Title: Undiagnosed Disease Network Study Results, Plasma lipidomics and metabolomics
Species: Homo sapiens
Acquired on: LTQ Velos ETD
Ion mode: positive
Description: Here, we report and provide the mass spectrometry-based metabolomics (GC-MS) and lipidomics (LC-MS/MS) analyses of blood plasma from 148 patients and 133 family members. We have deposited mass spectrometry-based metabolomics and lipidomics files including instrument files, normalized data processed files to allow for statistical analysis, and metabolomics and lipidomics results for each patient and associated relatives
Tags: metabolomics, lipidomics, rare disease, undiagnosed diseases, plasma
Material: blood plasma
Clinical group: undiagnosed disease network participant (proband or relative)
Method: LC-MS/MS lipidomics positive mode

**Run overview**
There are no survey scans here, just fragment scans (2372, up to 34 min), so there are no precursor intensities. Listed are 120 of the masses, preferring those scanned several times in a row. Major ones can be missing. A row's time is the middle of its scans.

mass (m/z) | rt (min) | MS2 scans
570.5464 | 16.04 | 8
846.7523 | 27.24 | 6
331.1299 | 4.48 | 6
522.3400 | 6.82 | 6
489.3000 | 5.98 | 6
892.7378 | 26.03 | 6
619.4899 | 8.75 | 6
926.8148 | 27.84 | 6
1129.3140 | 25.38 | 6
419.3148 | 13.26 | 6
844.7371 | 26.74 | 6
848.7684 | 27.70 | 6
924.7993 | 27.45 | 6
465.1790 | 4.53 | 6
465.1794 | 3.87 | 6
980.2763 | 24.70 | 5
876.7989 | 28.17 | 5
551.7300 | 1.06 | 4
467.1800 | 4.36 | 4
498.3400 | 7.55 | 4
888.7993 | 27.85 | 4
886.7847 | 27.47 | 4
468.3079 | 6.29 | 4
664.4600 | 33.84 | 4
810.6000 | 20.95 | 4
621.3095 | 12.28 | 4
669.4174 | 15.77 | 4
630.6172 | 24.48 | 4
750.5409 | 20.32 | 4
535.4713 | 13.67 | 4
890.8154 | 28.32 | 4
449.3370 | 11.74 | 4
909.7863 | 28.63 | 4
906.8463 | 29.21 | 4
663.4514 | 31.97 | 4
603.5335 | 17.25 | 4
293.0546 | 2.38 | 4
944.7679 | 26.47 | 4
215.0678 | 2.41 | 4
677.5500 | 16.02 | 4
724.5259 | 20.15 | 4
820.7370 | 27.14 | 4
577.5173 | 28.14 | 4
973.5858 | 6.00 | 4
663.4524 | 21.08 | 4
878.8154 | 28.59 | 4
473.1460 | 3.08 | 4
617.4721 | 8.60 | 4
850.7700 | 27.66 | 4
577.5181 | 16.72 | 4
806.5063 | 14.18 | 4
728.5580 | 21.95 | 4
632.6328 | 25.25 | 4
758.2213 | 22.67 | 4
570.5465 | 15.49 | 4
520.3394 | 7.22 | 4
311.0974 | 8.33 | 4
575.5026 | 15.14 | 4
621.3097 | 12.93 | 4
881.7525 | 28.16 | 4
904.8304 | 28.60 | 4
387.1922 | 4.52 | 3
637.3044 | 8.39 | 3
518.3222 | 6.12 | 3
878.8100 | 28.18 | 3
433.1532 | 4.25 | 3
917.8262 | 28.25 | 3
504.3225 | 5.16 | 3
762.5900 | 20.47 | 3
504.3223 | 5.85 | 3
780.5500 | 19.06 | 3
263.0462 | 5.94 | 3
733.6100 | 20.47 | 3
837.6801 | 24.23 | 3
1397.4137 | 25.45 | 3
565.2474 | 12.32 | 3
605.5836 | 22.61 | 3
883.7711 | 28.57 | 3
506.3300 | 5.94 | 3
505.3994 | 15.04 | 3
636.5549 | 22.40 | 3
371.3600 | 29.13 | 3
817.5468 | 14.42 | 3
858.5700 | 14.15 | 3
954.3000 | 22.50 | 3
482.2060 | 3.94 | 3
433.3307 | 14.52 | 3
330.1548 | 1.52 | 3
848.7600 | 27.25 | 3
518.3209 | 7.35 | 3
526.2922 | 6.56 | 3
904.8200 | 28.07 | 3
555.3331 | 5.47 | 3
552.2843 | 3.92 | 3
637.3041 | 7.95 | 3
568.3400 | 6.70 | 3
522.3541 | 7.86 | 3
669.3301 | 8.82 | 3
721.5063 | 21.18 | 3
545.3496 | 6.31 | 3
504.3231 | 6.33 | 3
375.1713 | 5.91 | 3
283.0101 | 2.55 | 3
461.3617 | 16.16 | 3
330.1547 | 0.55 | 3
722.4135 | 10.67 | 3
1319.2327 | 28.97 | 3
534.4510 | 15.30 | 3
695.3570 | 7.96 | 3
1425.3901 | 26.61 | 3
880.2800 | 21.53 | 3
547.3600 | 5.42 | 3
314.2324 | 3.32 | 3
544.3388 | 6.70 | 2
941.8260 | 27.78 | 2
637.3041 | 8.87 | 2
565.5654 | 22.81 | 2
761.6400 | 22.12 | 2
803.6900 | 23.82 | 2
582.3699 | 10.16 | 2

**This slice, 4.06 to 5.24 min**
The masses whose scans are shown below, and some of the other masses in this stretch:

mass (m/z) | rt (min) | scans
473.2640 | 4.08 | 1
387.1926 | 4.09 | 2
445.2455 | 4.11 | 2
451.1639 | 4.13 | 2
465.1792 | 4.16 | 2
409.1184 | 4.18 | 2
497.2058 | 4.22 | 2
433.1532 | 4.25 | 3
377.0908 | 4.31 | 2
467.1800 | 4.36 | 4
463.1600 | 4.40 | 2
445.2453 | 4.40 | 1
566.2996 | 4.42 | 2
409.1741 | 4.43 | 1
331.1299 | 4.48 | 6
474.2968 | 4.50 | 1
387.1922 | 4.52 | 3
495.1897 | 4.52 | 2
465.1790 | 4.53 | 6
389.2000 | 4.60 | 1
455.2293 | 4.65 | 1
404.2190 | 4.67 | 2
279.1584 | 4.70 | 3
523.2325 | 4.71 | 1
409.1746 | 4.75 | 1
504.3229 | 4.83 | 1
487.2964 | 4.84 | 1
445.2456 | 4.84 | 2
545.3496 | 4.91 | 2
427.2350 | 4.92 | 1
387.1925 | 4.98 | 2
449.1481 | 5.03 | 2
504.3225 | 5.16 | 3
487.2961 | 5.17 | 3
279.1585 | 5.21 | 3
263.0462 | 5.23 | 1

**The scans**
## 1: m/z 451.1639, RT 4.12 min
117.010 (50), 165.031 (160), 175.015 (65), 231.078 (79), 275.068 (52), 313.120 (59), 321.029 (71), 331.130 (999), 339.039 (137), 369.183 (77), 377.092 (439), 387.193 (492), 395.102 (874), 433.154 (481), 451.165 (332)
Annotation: Mass differences fit H2O to 433.154, C4H8 to 395.102. Ranked ion formulas (unconfirmed): C19H33O8P2+ 0.76; C24H29NaO5P+ 0.08. If right, neutral C19H32O8P2, [M+H]+. If C19H33O8P2+: assigned product ions: 433.154 C19H31O7P2+, 395.102 C15H25O8P2+, 377.092 C15H23O7P2+, 369.183 C19H30O5P+, 339.039 C11H17O8P2+, 321.029 C11H15O7P2+, 313.120 C15H22O5P+, 231.078 C10H16O4P+, 175.015 C6H8O4P+, 165.031 C5H10O4P+. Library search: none.

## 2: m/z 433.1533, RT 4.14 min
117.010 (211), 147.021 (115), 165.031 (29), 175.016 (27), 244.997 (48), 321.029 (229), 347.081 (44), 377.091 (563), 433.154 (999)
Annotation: Best ion formula, uncertain: C19H31O7P2+.
Candidates for C19H30O7P2 [M+H]+, with the chance of each: CC(C)(C)c1ccc(OP2(=O)OCC3(COP(=O)(O)C3)CO2)c(C(C)(C)C)c1 (in silico) (0.16) | none of these (0.84)
Peak assignments: 147.021 C5H8O3P+ | 165.031 C5H10O4P+ | 175.016 C6H8O4P+ | 244.997 C5H11O7P2+ | 321.029 C11H15O7P2+ | 347.081 C14H21O6P2+ (C5H10O lost) | 377.091 C15H23O7P2+ (C4H8 lost) | 433.154 C19H31O7P2+ precursor

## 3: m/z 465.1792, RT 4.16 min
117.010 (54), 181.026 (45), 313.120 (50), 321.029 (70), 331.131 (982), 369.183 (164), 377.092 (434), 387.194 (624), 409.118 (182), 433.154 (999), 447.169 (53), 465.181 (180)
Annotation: Mass differences fit CH4O to 433.154, C4H8 to 409.118. Ranked ion formulas (unconfirmed): C20H35O8P2+ 0.81. If right, neutral C20H34O8P2, [M+H]+. If C20H35O8P2+: assigned product ions: 447.169 C20H33O7P2+, 433.154 C19H31O7P2+, 409.118 C16H27O8P2+, 377.092 C15H23O7P2+, 369.183 C19H30O5P+, 321.029 C11H15O7P2+, 313.120 C15H22O5P+, 181.026 C5H10O5P+. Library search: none.

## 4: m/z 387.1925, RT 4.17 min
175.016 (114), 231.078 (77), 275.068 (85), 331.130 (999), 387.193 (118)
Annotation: Mass differences fit C4H8 to 331.130. Ranked ion formulas (unconfirmed): C19H32O6P+ 0.59; C24H28NaO3+ 0.09. If right, neutral C19H31O6P, [M+H]+. If C19H32O6P+: fragments: 331.130 C15H24O6P+, 275.068 C11H16O6P+, 231.078 C10H16O4P+, 175.016 C6H8O4P+. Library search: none.

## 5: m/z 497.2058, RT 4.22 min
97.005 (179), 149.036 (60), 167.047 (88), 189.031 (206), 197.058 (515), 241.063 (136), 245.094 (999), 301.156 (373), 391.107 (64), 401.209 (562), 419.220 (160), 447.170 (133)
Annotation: Best ion formula, uncertain: C21H39O9P2+.
Peak assignments: 97.005 CH6O3P+ | 149.036 C5H10O3P+ | 167.047 C5H12O4P+ | 189.031 C7H10O4P+ | 197.058 C6H14O5P+ | 241.063 C11H14O4P+ | 245.094 C11H18O4P+ | 301.156 C15H26O4P+ | 401.209 C20H34O6P+ (CH5O3P lost) | 447.170 C20H33O7P2+

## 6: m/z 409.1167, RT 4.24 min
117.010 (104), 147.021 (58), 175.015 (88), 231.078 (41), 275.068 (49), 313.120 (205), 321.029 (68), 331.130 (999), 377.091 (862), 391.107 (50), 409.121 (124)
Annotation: Reads as metal adduct ion.

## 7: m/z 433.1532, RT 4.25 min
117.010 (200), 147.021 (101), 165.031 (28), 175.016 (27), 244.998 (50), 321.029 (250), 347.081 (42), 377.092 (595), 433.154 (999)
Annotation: Best ion formula, uncertain: C19H31O7P2+.
Candidates for C19H30O7P2 [M+H]+, with the chance of each: CC(C)(C)c1ccc(OP2(=O)OCC3(COP(=O)(O)C3)CO2)c(C(C)(C)C)c1 (in silico) (0.16) | none of these (0.84)
Peak assignments: 147.021 C5H8O3P+ | 165.031 C5H10O4P+ | 175.016 C6H8O4P+ | 244.998 C5H11O7P2+ | 321.029 C11H15O7P2+ | 347.081 C14H21O6P2+ (C5H10O lost) | 377.092 C15H23O7P2+ (C4H8 lost) | 433.154 C19H31O7P2+ precursor

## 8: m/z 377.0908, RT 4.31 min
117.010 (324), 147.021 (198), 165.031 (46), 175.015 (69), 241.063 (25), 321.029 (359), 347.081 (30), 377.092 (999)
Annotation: Probably not a sample metabolite as such: calcium adduct ion, CaC17H21O7+.

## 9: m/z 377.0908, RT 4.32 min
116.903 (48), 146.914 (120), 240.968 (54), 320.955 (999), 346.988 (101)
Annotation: Probably not a sample metabolite as such: calcium adduct ion, CaC17H21O7+. This scan alone may not settle the call.

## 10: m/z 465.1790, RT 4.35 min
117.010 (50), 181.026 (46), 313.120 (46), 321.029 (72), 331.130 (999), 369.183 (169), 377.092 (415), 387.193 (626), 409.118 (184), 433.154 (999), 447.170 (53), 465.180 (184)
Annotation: Mass differences fit CH4O to 433.154, C4H8 to 409.118. Ranked ion formulas (unconfirmed): C20H35O8P2+ 0.81. If right, neutral C20H34O8P2, [M+H]+. If C20H35O8P2+: fragments: 447.170 C20H33O7P2+, 433.154 C19H31O7P2+, 409.118 C16H27O8P2+, 377.092 C15H23O7P2+, 369.183 C19H30O5P+, 321.029 C11H15O7P2+, 313.120 C15H22O5P+, 181.026 C5H10O5P+. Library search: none.

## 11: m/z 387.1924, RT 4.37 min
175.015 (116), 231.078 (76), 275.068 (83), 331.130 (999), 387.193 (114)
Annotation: Mass differences fit C4H8 to 331.130. Ranked ion formulas (unconfirmed): C19H32O6P+ 0.62; C24H28NaO3+ 0.11. If C19H32O6P+: fragments: 331.130 C15H24O6P+, 275.068 C11H16O6P+, 231.078 C10H16O4P+, 175.015 C6H8O4P+. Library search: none.

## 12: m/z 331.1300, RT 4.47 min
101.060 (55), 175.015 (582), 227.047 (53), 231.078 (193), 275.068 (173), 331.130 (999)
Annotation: Best ion formula, uncertain: C15H24O6P+.
Candidates for C15H23O6P [M+H]+, with the chance of each: CCCCOP(=O)(OCC1(CO)COC1)Oc1ccccc1 (in silico) (0.15) | none of these (0.85)
Peak assignments: 101.060 C5H9O2+ | 175.015 C6H8O4P+ | 227.047 C10H12O4P+ | 231.078 C10H16O4P+ | 275.068 C11H16O6P+ (C4H8 lost) | 331.130 C15H24O6P+ precursor

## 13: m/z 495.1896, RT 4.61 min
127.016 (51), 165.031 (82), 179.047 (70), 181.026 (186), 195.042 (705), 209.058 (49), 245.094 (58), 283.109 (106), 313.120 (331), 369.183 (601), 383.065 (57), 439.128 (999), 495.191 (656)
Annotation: Mass differences fit C4H8 to 439.128. Ranked ion formulas (unconfirmed): C21H37O9P2+ 0.86. If right, neutral C21H36O9P2, [M+H]+. If C21H37O9P2+: peaks explained: 439.128 C17H29O9P2+, 383.065 C13H21O9P2+, 369.183 C19H30O5P+, 313.120 C15H22O5P+, 283.109 C14H20O4P+, 245.094 C11H18O4P+, 209.058 C7H14O5P+, 195.042 C6H12O5P+, 181.026 C5H10O5P+, 179.047 C6H12O4P+, 165.031 C5H10O4P+, 127.016 C2H8O4P+. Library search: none.

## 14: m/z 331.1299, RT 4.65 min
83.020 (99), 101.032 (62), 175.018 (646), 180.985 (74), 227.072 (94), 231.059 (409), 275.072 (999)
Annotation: Best ion formula, uncertain: C18H15N6O+. Possibly formed in the source. Some main peaks are unassigned, so the spectrum may be mixed.

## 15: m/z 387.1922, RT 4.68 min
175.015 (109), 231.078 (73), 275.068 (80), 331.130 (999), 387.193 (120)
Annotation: Best ion formula, uncertain: C22H23N6O+. Possibly formed in the source.
Peak assignments: 331.130 C18H15N6O+ (C4H8 lost) | 387.193 C22H23N6O+ precursor

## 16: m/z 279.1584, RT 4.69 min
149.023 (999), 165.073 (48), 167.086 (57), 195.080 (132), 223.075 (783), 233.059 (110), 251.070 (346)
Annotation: Ion C16H23O4+, likely [M+H]+ of C16H22O4; structure open.

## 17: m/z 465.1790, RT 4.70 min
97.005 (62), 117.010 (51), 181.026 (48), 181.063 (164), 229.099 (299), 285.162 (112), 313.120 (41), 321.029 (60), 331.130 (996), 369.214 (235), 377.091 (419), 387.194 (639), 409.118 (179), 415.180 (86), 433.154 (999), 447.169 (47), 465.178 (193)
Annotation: Mass differences fit CH4O to 433.154, C4H8 to 409.118. Ranked ion formulas (unconfirmed): C20H35O8P2+ 0.83. If right, neutral C20H34O8P2, [M+H]+. If C20H35O8P2+: peaks explained: 447.169 C20H33O7P2+, 433.154 C19H31O7P2+, 409.118 C16H27O8P2+, 377.091 C15H23O7P2+, 321.029 C11H15O7P2+, 313.120 C15H22O5P+, 285.162 C15H26O3P+, 229.099 C11H18O3P+, 181.063 C6H14O4P+, 181.026 C5H10O5P+, 97.005 CH6O3P+. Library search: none.

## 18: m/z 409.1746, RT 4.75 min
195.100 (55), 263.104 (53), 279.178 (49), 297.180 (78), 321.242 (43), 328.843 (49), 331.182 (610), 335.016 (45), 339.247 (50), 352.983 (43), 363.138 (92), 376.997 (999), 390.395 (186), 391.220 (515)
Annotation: Best ion formula, uncertain: C23H25N2O5+. This scan alone may not settle the call.

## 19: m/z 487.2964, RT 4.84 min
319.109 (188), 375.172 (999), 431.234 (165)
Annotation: [M+H]+ of C29H43O4P; best candidate, uncertain: CC(C)(C)c1cc2c(c(C(C)(C)C)c1)OP(=O)(O)Oc1c(cc(C(C)(C)C)cc1C(C)(C)C)C2. Class: Organic phosphoric acids and derivatives.
Candidates for C29H43O4P [M+H]+, with the chance of each: CC(C)(C)c1cc2c(c(C(C)(C)C)c1)OP(=O)(O)Oc1c(cc(C(C)(C)C)cc1C(C)(C)C)C2 (0.53) | CC(C)(C)c1ccc2c(C(C)(C)C)c1Cc1c(C(C)(C)C)ccc(c1C(C)(C)C)OP(=O)(O)O2 (0.04) | COP1(=O)Oc2c(cc(C(C)(C)C)cc2C(C)(C)C)-c2cc(C(C)(C)C)cc(C(C)(C)C)c2O1 (0.04) | CC(C)(C)c1cc2c(c(C(C)(C)C)c1)Cc1c(cc(C(C)(C)C)cc1C(C)(C)C)OP(=O)(O)O2 (0.04) | none of these (0.35)
Peak assignments: 319.109 C17H20O4P+ | 375.172 C21H28O4P+ | 431.234 C25H36O4P+ (C4H8 lost)

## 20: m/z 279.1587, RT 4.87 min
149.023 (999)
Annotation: Tentatively Dibutyl phthalate, CCCCOC(=O)c1ccccc1C(=O)OCCCC or a related isomer (C16H22O4, [M+H]+). Class: Benzene and substituted derivatives.
Peak assignments: 149.023 C8H5O3+

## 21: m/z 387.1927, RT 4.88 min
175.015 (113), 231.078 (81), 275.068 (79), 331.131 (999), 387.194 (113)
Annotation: Mass differences fit C4H8 to 331.131. Ranked ion formulas (unconfirmed): C19H32O6P+ 0.37. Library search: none.

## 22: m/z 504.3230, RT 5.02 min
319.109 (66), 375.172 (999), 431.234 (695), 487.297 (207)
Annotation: Best ion formula, uncertain: C29H47NO4P+.
Candidates for C29H43O4P [M+NH4]+, with the chance of each: CC(C)(C)c1cc2c(c(C(C)(C)C)c1)OP(=O)(O)Oc1c(cc(C(C)(C)C)cc1C(C)(C)C)C2 (0.47) | none of these (0.53)
Peak assignments: 319.109 C17H20O4P+ | 375.172 C21H28O4P+ | 431.234 C25H36O4P+ (C4H11N lost) | 487.297 C29H44O4P+ (NH3 lost)

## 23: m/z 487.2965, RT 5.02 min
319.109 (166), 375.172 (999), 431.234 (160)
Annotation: [M+H]+ of C29H43O4P; best candidate, uncertain: CC(C)(C)c1cc2c(c(C(C)(C)C)c1)OP(=O)(O)Oc1c(cc(C(C)(C)C)cc1C(C)(C)C)C2. Class: Organic phosphoric acids and derivatives.
Candidates for C29H43O4P [M+H]+, with the chance of each: CC(C)(C)c1cc2c(c(C(C)(C)C)c1)OP(=O)(O)Oc1c(cc(C(C)(C)C)cc1C(C)(C)C)C2 (0.53) | CC(C)(C)c1ccc2c(C(C)(C)C)c1Cc1c(C(C)(C)C)ccc(c1C(C)(C)C)OP(=O)(O)O2 (0.04) | COP1(=O)Oc2c(cc(C(C)(C)C)cc2C(C)(C)C)-c2cc(C(C)(C)C)cc(C(C)(C)C)c2O1 (0.04) | CC(C)(C)c1cc2c(c(C(C)(C)C)c1)Cc1c(cc(C(C)(C)C)cc1C(C)(C)C)OP(=O)(O)O2 (0.04) | none of these (0.35)
Peak assignments: 319.109 C17H20O4P+ | 375.172 C21H28O4P+ | 431.234 C25H36O4P+ (C4H8 lost)

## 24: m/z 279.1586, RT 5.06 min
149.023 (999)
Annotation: Ion C16H23O4+, likely [M+H]+ of C16H22O4; structure open. Class: Benzene and substituted derivatives.
Peak assignments: 149.023 C8H5O3+

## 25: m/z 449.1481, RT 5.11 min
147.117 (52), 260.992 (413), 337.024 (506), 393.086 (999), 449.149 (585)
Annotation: Mass differences fit C4H8 to 393.086. Small ions: 147.117 C11H15+. No formula scored well. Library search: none.

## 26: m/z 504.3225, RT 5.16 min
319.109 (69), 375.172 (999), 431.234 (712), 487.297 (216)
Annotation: Best ion formula, uncertain: C29H47NO4P+.
Candidates for C29H43O4P [M+NH4]+, with the chance of each: CC(C)(C)c1cc2c(c(C(C)(C)C)c1)OP(=O)(O)Oc1c(cc(C(C)(C)C)cc1C(C)(C)C)C2 (0.47) | none of these (0.53)
Peak assignments: 319.109 C17H20O4P+ | 375.172 C21H28O4P+ | 431.234 C25H36O4P+ (C4H11N lost) | 487.297 C29H44O4P+ (NH3 lost)

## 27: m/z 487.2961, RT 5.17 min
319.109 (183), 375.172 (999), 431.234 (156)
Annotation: [M+H]+ of C29H43O4P; best candidate, uncertain: CC(C)(C)c1cc2c(c(C(C)(C)C)c1)OP(=O)(O)Oc1c(cc(C(C)(C)C)cc1C(C)(C)C)C2. Class: Organic phosphoric acids and derivatives.
Candidates for C29H43O4P [M+H]+, with the chance of each: CC(C)(C)c1cc2c(c(C(C)(C)C)c1)OP(=O)(O)Oc1c(cc(C(C)(C)C)cc1C(C)(C)C)C2 (0.54) | CC(C)(C)c1ccc2c(C(C)(C)C)c1Cc1c(C(C)(C)C)ccc(c1C(C)(C)C)OP(=O)(O)O2 (0.04) | COP1(=O)Oc2c(cc(C(C)(C)C)cc2C(C)(C)C)-c2cc(C(C)(C)C)cc(C(C)(C)C)c2O1 (0.04) | CC(C)(C)c1cc2c(c(C(C)(C)C)c1)Cc1c(cc(C(C)(C)C)cc1C(C)(C)C)OP(=O)(O)O2 (0.04) | none of these (0.34)
Peak assignments: 319.109 C17H20O4P+ | 375.172 C21H28O4P+ | 431.234 C25H36O4P+ (C4H8 lost)

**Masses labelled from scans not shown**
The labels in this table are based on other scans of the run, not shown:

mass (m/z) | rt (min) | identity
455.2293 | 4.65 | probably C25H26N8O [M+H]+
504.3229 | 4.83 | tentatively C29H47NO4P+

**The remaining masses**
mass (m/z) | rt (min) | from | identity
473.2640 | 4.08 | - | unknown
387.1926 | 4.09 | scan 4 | unknown
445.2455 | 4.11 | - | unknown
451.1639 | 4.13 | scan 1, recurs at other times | unknown (perhaps background, or a peak's tail)
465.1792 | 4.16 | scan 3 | unknown
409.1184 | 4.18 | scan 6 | probably a metal adduct ion
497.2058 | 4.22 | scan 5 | tentatively C21H39O9P2+
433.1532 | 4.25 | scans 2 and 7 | tentatively C19H31O7P2+
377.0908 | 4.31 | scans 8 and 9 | probably a calcium adduct ion
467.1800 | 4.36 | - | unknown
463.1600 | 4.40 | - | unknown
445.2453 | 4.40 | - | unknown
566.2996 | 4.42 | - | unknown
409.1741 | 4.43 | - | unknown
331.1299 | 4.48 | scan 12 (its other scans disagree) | tentatively C15H24O6P+
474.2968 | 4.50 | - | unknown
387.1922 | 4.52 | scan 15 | tentatively C22H23N6O+
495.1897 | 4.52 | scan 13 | unknown
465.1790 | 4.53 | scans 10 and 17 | unknown
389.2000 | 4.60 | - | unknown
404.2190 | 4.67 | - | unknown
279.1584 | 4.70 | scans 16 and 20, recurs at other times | tentatively Dibutyl phthalate or an isomer, C16H22O4 [M+H]+, usually a lab contaminant (perhaps background, or a peak's tail)
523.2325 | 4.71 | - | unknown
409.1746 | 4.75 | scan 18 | tentatively C23H25N2O5+
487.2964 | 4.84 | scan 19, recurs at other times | tentatively CC(C)(C)c1cc2c(c(C(C)(C)C)c1)OP(=O)(O)Oc1c(cc(C(C)(C)C)cc1C(C)(C)C)C2, C29H43O4P [M+H]+, usually a lab contaminant (perhaps background, or a peak's tail)
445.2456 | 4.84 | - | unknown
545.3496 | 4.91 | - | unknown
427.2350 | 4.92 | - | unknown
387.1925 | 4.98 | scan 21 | unknown
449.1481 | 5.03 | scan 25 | unknown
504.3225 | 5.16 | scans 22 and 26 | tentatively C29H47NO4P+
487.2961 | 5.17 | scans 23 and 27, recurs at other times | tentatively CC(C)(C)c1cc2c(c(C(C)(C)C)c1)OP(=O)(O)Oc1c(cc(C(C)(C)C)cc1C(C)(C)C)C2, C29H43O4P [M+H]+, usually a lab contaminant (perhaps background, or a peak's tail)
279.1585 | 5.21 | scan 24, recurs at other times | probably C16H22O4 [M+H]+ (perhaps background, or a peak's tail)
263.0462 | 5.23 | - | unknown